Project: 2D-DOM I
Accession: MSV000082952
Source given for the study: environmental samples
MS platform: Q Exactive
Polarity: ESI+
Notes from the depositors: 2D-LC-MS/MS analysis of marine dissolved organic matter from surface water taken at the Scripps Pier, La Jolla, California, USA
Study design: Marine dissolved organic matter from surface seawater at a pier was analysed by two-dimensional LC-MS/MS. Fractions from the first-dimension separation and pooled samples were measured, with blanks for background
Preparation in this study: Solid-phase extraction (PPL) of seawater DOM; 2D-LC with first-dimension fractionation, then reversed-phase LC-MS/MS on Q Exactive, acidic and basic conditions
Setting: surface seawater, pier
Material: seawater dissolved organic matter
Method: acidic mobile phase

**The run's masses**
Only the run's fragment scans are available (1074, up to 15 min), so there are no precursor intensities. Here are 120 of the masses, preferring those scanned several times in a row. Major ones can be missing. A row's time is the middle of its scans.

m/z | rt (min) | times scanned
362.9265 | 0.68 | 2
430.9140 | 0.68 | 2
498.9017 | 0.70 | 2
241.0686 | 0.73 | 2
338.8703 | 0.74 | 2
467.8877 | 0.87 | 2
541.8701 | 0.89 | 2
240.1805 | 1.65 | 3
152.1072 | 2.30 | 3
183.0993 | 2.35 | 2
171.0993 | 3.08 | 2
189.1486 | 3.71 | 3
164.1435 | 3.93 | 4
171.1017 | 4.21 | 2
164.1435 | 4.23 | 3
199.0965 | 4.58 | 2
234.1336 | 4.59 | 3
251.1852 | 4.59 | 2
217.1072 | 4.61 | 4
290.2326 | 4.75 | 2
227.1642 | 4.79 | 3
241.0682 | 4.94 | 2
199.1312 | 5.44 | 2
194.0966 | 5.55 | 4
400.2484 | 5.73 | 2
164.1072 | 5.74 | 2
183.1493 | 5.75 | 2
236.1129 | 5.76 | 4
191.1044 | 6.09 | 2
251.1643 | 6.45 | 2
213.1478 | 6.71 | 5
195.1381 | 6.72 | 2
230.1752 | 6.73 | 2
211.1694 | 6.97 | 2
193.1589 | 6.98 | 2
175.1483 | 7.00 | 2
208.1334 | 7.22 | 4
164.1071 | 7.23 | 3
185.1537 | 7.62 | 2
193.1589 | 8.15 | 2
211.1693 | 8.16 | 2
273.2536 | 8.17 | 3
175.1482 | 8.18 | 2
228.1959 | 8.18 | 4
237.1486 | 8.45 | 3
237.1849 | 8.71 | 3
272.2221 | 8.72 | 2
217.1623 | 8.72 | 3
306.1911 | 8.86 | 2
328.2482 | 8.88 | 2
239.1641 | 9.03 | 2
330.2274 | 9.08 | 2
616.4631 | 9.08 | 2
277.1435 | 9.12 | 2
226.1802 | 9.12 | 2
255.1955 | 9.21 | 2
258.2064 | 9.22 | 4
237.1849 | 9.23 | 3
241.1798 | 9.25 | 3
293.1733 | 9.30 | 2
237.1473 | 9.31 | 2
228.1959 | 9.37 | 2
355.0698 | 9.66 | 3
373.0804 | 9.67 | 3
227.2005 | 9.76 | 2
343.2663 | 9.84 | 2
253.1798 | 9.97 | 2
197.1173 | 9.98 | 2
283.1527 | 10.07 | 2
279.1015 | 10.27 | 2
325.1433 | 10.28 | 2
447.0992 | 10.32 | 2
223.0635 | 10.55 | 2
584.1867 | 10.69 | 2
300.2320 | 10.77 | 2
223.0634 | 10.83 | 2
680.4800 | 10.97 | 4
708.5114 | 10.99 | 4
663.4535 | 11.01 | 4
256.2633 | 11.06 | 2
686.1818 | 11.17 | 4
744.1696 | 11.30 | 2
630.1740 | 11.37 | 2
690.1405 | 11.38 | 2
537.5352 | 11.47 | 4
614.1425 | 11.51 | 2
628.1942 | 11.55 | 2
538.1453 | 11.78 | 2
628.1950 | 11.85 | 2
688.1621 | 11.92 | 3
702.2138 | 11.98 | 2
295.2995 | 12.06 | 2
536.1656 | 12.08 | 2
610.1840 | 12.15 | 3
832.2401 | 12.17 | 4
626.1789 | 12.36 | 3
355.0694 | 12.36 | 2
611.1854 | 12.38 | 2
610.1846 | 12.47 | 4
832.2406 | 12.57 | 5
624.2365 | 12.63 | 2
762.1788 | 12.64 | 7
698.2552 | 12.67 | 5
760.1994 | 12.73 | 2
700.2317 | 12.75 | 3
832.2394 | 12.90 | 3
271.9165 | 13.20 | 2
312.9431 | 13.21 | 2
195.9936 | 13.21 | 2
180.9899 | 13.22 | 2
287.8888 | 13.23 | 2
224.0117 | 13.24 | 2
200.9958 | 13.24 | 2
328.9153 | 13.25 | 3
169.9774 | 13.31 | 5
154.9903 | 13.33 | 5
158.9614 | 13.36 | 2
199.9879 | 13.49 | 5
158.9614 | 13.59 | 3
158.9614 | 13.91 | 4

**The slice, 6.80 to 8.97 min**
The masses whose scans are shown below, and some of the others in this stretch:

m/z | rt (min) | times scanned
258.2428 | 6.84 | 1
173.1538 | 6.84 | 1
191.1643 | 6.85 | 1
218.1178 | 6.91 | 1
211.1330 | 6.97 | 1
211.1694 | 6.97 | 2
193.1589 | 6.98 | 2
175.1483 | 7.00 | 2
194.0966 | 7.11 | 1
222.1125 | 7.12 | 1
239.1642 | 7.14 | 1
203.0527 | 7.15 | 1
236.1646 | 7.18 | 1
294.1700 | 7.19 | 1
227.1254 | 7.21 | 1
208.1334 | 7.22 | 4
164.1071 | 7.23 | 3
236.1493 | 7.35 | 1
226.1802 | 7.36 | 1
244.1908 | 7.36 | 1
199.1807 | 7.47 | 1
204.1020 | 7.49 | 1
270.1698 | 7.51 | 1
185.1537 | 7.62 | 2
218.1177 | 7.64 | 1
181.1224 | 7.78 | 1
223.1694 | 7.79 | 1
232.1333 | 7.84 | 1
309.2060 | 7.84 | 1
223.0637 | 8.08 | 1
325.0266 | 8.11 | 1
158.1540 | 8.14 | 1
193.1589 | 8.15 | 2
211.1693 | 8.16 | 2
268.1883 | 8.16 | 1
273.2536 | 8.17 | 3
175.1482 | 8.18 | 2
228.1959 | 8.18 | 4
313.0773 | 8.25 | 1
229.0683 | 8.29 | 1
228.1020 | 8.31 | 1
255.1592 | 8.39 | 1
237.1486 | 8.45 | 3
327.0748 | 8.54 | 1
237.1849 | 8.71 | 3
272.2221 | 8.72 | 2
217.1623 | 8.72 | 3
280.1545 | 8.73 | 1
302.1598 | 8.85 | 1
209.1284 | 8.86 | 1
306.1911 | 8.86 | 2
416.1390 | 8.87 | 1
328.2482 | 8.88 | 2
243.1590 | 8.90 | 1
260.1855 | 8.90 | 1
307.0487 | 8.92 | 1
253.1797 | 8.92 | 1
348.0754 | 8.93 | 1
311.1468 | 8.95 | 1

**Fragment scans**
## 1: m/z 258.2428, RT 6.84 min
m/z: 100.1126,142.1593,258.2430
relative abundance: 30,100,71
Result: Likely formula C15H31NO2 ([M+H]+, ion C15H32NO2+).
Peak assignments: 100.1126 = C6H14N+ (C9H18O2 lost); 142.1593 = C9H20N+ (C6H12O2 lost); 258.2430 = C15H32NO2+ precursor

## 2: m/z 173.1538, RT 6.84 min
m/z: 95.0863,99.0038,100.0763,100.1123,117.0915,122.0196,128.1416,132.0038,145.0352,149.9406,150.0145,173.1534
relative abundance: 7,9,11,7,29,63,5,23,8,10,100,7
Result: Likely formula C10H20O2 ([M+H]+, ion C10H21O2+). Much of the strong signal is not assigned to this ion.

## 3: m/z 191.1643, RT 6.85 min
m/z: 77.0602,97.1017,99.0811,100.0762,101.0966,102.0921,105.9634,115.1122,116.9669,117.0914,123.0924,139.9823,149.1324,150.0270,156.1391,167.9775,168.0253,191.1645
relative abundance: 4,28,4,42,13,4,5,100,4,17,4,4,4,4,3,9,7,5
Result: Tentative composition C10H23O3+. This scan alone may not settle the call.
Peak assignments: 77.0602 = C3H9O2+ (C7H14O lost); 97.1017 = C7H13+; 99.0811 = C6H11O+; 101.0966 = C6H13O+ (C4H10O2 lost); 115.1122 = C7H15O+ (C3H8O2 lost); 117.0914 = C6H13O2+ (C4H10O lost); 191.1645 = C10H23O3+ precursor
Candidates for C10H22O3 [M+H]+, with the chance of each: 1-(1-butoxypropan-2-yloxy)propan-2-ol, CCCCOCC(C)OCC(C)O (13%); something else (87%)

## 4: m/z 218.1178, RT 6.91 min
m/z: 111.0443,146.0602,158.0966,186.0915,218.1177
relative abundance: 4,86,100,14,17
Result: Ion formula C13H16NO2+; adduct and structure open.
Peak assignments: 146.0602 = C9H8NO+ (C4H8O lost); 158.0966 = C11H12N+ (C2H4O2 lost); 186.0915 = C12H12NO+ (CH4O lost); 218.1177 = C13H16NO2+ precursor

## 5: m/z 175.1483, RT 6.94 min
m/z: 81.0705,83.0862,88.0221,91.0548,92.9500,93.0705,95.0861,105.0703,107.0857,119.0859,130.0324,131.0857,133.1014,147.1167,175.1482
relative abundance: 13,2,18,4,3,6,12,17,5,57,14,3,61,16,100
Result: Ion formula C13H19+; adduct and structure open.
Peak assignments: 81.0705 = C6H9+ (C7H10 lost); 91.0548 = C7H7+ (C6H12 lost); 93.0705 = C7H9+ (C6H10 lost); 95.0861 = C7H11+ (C6H8 lost); 105.0703 = C8H9+ (C5H10 lost); 107.0857 = C8H11+ (C5H8 lost); 119.0859 = C9H11+ (C4H8 lost); 131.0857 = C10H11+ (C3H8 lost); 133.1014 = C10H13+ (C3H6 lost); 147.1167 = C11H15+ (C2H4 lost); 175.1482 = C13H19+ precursor

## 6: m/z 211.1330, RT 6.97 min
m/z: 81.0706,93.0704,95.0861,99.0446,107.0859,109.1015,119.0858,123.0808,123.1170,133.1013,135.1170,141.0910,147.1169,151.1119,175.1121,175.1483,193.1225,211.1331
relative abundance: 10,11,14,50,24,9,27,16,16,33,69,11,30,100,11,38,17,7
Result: Ion formula C12H19O3+; adduct and structure open.
Peak assignments: 81.0706 = C6H9+ (C6H10O3 lost); 93.0704 = C7H9+ (C5H10O3 lost); 95.0861 = C7H11+ (C5H8O3 lost); 99.0446 = C5H7O2+ (C7H12O lost); 107.0859 = C8H11+ (C4H8O3 lost); 109.1015 = C8H13+ (C4H6O3 lost); 119.0858 = C9H11+ (C3H8O3 lost); 123.0808 = C8H11O+ (C4H8O2 lost); 123.1170 = C9H15+ (C3H4O3 lost); 133.1013 = C10H13+ (C2H6O3 lost); 135.1170 = C10H15+ (C2H4O3 lost); 141.0910 = C8H13O2+ (C4H6O lost); 147.1169 = C11H15+ (CH2O2 + H2O lost); 151.1119 = C10H15O+ (C2H4O2 lost); 175.1121 = C12H15O+ (2 H2O lost); 193.1225 = C12H17O2+ (H2O lost); 211.1331 = C12H19O3+ precursor

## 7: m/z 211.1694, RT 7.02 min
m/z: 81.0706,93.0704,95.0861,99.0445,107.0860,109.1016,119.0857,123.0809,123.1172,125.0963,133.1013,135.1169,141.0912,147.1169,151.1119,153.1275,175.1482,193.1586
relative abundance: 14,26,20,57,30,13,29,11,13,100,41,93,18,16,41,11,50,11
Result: Likely formula C13H22O2 ([M+H]+, ion C13H23O2+).
Peak assignments: 81.0706 = C6H9+ (C7H14O2 lost); 93.0704 = C7H9+ (C6H14O2 lost); 95.0861 = C7H11+ (C6H12O2 lost); 99.0445 = C5H7O2+ (C8H16 lost); 107.0860 = C8H11+ (C5H12O2 lost); 109.1016 = C8H13+ (C5H10O2 lost); 123.0809 = C8H11O+ (C5H12O lost); 123.1172 = C9H15+ (C4H8O2 lost); 125.0963 = C8H13O+ (C5H10O lost); 133.1013 = C10H13+; 135.1169 = C10H15+ (C3H8O2 lost); 141.0912 = C8H13O2+ (C5H10 lost); 147.1169 = C11H15+; 151.1119 = C10H15O+ (C3H8O lost); 153.1275 = C10H17O+ (C3H6O lost); 175.1482 = C13H19+ (2 H2O lost); 193.1586 = C13H21O+ (H2O lost)

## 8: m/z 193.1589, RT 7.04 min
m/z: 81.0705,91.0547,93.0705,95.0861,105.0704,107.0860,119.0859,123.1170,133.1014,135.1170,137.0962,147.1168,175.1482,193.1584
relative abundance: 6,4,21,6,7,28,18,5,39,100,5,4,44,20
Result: Comes out with scan 7, and the two masses fit one molecule, C13H22O2, as [M+H]+ there and [M+H-H2O]+ here. The ion is then C13H21O+.
Peak assignments: 81.0705 = C6H9+ (C7H12O lost); 93.0705 = C7H9+ (C6H12O lost); 95.0861 = C7H11+ (C6H10O lost); 105.0704 = C8H9+ (C5H12O lost); 107.0860 = C8H11+ (C5H10O lost); 119.0859 = C9H11+ (C4H10O lost); 123.1170 = C9H15+ (C4H6O lost); 133.1014 = C10H13+ (C3H8O lost); 135.1170 = C10H15+ (C3H6O lost); 137.0962 = C9H13O+ (C4H8 lost); 147.1168 = C11H15+ (C2H6O lost); 175.1482 = C13H19+ (H2O lost); 193.1584 = C13H21O+ precursor
Candidates for C13H20O [M+H]+, with the chance of each: Ionone, CC(=O)C=CC1C(C)=CCCC1(C)C (10%); 1-(3-methyl-6-prop-1-en-2-ylcyclohex-2-en-1-yl)propan-2-one, C=C(C)C1CCC(C)=CC1CC(C)=O (5%); pseudoionone, CC(=O)C=CC=C(C)CCC=C(C)C (4%); something else (81%)

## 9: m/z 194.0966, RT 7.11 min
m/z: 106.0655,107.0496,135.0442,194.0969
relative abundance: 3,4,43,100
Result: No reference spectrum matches. No confident formula.

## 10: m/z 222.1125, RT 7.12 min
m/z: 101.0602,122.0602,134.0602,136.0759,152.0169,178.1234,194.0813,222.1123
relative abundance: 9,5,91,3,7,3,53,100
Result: Ion formula C12H16NO3+; adduct and structure open.
Peak assignments: 101.0602 = C5H9O2+ (C7H7NO lost); 122.0602 = C7H8NO+ (C5H8O2 lost); 134.0602 = C8H8NO+ (C4H8O2 lost); 194.0813 = C10H12NO3+ (C2H4 lost); 222.1123 = C12H16NO3+ precursor

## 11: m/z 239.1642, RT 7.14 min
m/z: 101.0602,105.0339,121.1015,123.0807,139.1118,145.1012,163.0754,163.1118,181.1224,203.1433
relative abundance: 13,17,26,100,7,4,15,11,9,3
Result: Ion formula C14H23O3+; adduct and structure open.
Peak assignments: 101.0602 = C5H9O2+ (C9H14O lost); 105.0339 = C7H5O+; 121.1015 = C9H13+ (C5H10O3 lost); 123.0807 = C8H11O+ (C6H12O2 lost); 139.1118 = C9H15O+ (C5H8O2 lost); 163.1118 = C11H15O+ (C3H8O2 lost); 181.1224 = C11H17O2+ (C3H6O lost)

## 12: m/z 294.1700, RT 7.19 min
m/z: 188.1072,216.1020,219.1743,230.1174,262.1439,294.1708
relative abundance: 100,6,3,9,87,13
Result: Ion formula C16H24NO4+; adduct and structure open.
Peak assignments: 188.1072 = C12H14NO+ (C4H10O3 lost); 216.1020 = C13H14NO2+; 230.1174 = C14H16NO2+; 262.1439 = C15H20NO3+ (CH4O lost); 294.1708 = C16H24NO4+ precursor

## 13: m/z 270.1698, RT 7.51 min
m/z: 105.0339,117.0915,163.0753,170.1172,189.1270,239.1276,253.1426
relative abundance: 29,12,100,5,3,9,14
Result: Likely formula C14H20O4 ([M+NH4]+, ion C14H24NO4+). Much of the strong signal is not assigned to this ion.

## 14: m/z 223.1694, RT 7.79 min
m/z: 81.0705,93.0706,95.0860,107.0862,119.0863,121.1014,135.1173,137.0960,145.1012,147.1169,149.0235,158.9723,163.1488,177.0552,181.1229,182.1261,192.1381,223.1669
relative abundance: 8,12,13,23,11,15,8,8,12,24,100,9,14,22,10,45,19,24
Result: Ion formula C14H23O2+; adduct and structure open.

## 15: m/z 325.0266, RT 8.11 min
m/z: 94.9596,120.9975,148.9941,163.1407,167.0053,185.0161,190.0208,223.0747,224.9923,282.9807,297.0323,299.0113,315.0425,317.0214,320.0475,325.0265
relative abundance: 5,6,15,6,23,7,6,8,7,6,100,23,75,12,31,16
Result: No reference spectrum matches. No confident formula. Neutral losses: CO to 297.0323, C6H8O6 to 148.9941.

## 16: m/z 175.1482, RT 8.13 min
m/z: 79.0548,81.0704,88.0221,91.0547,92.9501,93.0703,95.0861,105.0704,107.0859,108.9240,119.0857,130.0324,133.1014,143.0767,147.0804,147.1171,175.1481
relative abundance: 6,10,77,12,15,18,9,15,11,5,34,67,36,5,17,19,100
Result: Ion formula C13H19+; adduct and structure open.

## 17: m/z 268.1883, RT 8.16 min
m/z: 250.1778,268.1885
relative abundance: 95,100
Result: Tentative composition C13H27NNaO3+.
Peak assignments: 250.1778 = C13H25NNaO2+ (H2O lost); 268.1885 = C13H27NNaO3+ precursor

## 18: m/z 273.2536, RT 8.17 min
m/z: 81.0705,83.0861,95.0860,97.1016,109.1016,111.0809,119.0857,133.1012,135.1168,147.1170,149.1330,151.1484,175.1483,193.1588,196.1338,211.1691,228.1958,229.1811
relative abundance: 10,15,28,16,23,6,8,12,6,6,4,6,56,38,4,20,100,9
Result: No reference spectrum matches. Formula candidates: C15H33N2O2+, score 0.18. Neutral losses: C2H7N to 228.1958. Low-mass fragments fit 151.1484 C11H19+, 97.1016 C7H13+, 83.0861 C6H11+.

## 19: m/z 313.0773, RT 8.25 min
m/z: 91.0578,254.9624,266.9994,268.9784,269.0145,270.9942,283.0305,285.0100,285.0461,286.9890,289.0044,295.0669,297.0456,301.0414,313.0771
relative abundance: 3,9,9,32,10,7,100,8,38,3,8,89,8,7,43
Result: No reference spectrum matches. Formula candidates: C14H18ClN2O2S+, score 0.21. Neutral losses: H2O to 295.0669, C2H4 to 285.0461.

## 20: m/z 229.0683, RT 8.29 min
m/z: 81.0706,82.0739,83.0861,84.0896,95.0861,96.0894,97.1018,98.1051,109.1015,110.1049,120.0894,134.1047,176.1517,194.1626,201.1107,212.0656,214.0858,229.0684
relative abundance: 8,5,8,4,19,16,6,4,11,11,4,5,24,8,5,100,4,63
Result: Tentative composition C14H13OS+.
Peak assignments: 81.0706 = C6H9+ (C8H4OS lost); 212.0656 = C14H12S+•; 229.0684 = C14H13OS+ precursor

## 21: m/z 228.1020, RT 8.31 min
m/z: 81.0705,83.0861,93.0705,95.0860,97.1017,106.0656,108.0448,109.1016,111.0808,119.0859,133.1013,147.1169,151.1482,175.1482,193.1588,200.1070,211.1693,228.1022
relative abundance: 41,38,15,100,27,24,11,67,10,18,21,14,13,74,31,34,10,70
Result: Likely formula C14H13NO2 ([M+H]+, ion C14H14NO2+).

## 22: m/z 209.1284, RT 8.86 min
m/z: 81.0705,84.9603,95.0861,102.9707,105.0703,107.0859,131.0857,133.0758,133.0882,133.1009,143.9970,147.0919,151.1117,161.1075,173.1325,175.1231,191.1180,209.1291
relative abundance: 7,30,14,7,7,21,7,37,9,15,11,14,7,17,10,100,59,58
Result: Ion formula C11H17N2O2+; adduct and structure open.
Peak assignments: 81.0705 = C6H9+ (C5H8N2O2 lost); 95.0861 = C7H11+ (C4H6N2O2 lost); 105.0703 = C8H9+ (C3H8N2O2 lost); 107.0859 = C8H11+ (C3H6N2O2 lost); 131.0857 = C10H11+ (CH6N2O2 lost); 133.0758 = C8H9N2+ (C3H8O2 lost); 133.1009 = C10H13+ (CH4N2O2 lost); 147.0919 = C9H11N2+ (C2H6O2 lost); 151.1117 = C10H15O+ (CH2N2O lost); 161.1075 = C10H13N2+ (CH4O2 lost); 191.1180 = C11H15N2O+ (H2O lost); 209.1291 = C11H17N2O2+ precursor

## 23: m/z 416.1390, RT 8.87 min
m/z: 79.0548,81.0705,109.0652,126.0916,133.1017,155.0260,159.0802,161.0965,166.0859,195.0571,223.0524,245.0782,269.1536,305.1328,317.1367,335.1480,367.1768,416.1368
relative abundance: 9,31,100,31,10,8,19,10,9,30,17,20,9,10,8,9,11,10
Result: Tentative composition C20H28Cl2NO4+.
Peak assignments: 79.0548 = C6H7+; 81.0705 = C6H9+; 109.0652 = C7H9O+; 126.0916 = C7H12NO+; 133.1017 = C10H13+; 155.0260 = C8H8ClO+; 159.0802 = C11H11O+; 161.0965 = C11H13O+; 166.0859 = C9H12NO2+; 195.0571 = C11H12ClO+; 223.0524 = C12H12ClO2+ (C8H16ClNO2 lost); 269.1536 = C18H21O2+; 416.1368 = C20H28Cl2NO4+ precursor

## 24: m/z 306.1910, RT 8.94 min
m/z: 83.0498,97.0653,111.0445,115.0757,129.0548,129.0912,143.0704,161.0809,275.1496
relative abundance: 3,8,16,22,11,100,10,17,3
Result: Tentatively 6-O-(6-methoxy-6-oxohexyl) 1-O-methyl hexanedioate, COC(=O)CCCCCOC(=O)CCCCC(=O)OC or a related isomer (C14H24O6, [M+NH4]+).
Peak assignments: 97.0653 = C6H9O+; 111.0445 = C6H7O2+; 115.0757 = C6H11O2+ (C8H17NO4 lost); 129.0548 = C6H9O3+ (C8H19NO3 lost); 129.0912 = C7H13O2+ (C7H15NO4 lost); 143.0704 = C7H11O3+ (C7H17NO3 lost); 161.0809 = C7H13O4+ (C7H15NO2 lost)
Candidates for C14H24O6 [M+NH4]+, with the chance of each: 6-O-(6-methoxy-6-oxohexyl) 1-O-methyl hexanedioate, COC(=O)CCCCCOC(=O)CCCCC(=O)OC (27%); something else (73%)

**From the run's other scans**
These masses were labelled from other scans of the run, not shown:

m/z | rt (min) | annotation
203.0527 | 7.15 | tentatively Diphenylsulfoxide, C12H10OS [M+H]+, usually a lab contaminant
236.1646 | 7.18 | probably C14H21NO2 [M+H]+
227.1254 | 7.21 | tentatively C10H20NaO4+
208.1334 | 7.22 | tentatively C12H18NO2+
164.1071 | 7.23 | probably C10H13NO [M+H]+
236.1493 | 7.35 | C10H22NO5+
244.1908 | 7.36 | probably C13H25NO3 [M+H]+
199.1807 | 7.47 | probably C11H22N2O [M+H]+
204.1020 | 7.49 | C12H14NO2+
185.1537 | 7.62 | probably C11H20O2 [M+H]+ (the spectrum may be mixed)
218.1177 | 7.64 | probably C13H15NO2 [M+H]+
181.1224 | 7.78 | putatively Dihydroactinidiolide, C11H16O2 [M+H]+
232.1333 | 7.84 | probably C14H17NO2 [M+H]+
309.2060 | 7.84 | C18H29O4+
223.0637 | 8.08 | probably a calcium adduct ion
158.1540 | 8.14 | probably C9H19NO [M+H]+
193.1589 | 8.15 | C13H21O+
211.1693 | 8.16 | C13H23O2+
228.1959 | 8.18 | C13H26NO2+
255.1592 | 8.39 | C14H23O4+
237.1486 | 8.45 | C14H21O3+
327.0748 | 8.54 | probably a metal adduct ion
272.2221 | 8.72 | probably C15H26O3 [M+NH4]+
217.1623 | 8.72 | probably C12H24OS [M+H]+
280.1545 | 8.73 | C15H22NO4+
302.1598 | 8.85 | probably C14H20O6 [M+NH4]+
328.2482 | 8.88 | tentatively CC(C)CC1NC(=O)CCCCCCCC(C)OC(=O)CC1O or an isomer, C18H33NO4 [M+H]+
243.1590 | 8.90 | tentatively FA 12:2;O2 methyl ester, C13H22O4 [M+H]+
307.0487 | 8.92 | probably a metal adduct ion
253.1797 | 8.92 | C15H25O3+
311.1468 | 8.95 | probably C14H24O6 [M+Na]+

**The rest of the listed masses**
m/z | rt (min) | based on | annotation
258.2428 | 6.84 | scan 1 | probably C15H31NO2 [M+H]+
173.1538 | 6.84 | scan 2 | probably C10H20O2 [M+H]+ (the spectrum may be mixed)
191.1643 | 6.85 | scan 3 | tentatively C10H23O3+
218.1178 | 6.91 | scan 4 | C13H16NO2+
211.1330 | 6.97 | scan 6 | C12H19O3+
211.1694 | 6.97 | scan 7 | probably C13H22O2 [M+H]+
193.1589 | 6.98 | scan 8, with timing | probably [M+H-H2O]+ of the molecule that gives 211.1694 (C13H22O2)
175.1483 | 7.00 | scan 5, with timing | probably [M+H-2H2O]+ of the molecule that gives 211.1694 (C13H22O2)
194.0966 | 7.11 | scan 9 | unassigned
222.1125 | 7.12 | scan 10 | C12H16NO3+
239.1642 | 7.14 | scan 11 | C14H23O3+
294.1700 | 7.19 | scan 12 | C16H24NO4+
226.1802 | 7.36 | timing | probably [M+H-H2O]+ of the molecule that gives 244.1908 (C13H25NO3)
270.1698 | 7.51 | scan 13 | probably C14H20O4 [M+NH4]+ (the spectrum may be mixed)
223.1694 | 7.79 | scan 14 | probably C14H23O2+
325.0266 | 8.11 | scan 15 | unassigned
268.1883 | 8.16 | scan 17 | tentatively C13H27NNaO3+
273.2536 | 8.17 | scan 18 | unassigned
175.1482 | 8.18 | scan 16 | probably C13H19+
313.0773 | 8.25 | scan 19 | unassigned
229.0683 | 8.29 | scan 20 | tentatively C14H13OS+
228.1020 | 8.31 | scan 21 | probably C14H13NO2 [M+H]+
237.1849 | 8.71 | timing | probably [M+H-H2O]+ of the molecule that gives 272.2221 (C15H26O3)
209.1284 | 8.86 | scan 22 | C11H17N2O2+
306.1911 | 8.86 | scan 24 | tentatively 6-O-(6-methoxy-6-oxohexyl) 1-O-methyl hexanedioate or an isomer, C14H24O6 [M+NH4]+, usually a lab contaminant
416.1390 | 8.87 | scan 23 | tentatively C20H28Cl2NO4+
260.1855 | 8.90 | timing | probably [M+NH4]+ of the molecule that gives 243.1590 (tentatively FA 12:2;O2 methyl ester)
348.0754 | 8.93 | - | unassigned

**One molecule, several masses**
- At 6.97 min, 3 masses probably come from one molecule, C13H22O2: 211.1694 [M+H]+, 193.1589 [M+H-H2O]+ and 175.1483 [M+H-2H2O]+.
- At 7.36 min, 2 masses probably come from one molecule, C13H25NO3: 244.1908 [M+H]+ and 226.1802 [M+H-H2O]+.
- At 8.72 min, 2 masses probably come from one molecule, C15H26O3: 272.2221 [M+NH4]+ and 237.1849 [M+H-H2O]+.
- At 8.90 min, 2 masses probably come from one molecule, tentatively FA 12:2;O2 methyl ester (C13H22O4): 243.1590 [M+H]+ and 260.1855 [M+NH4]+.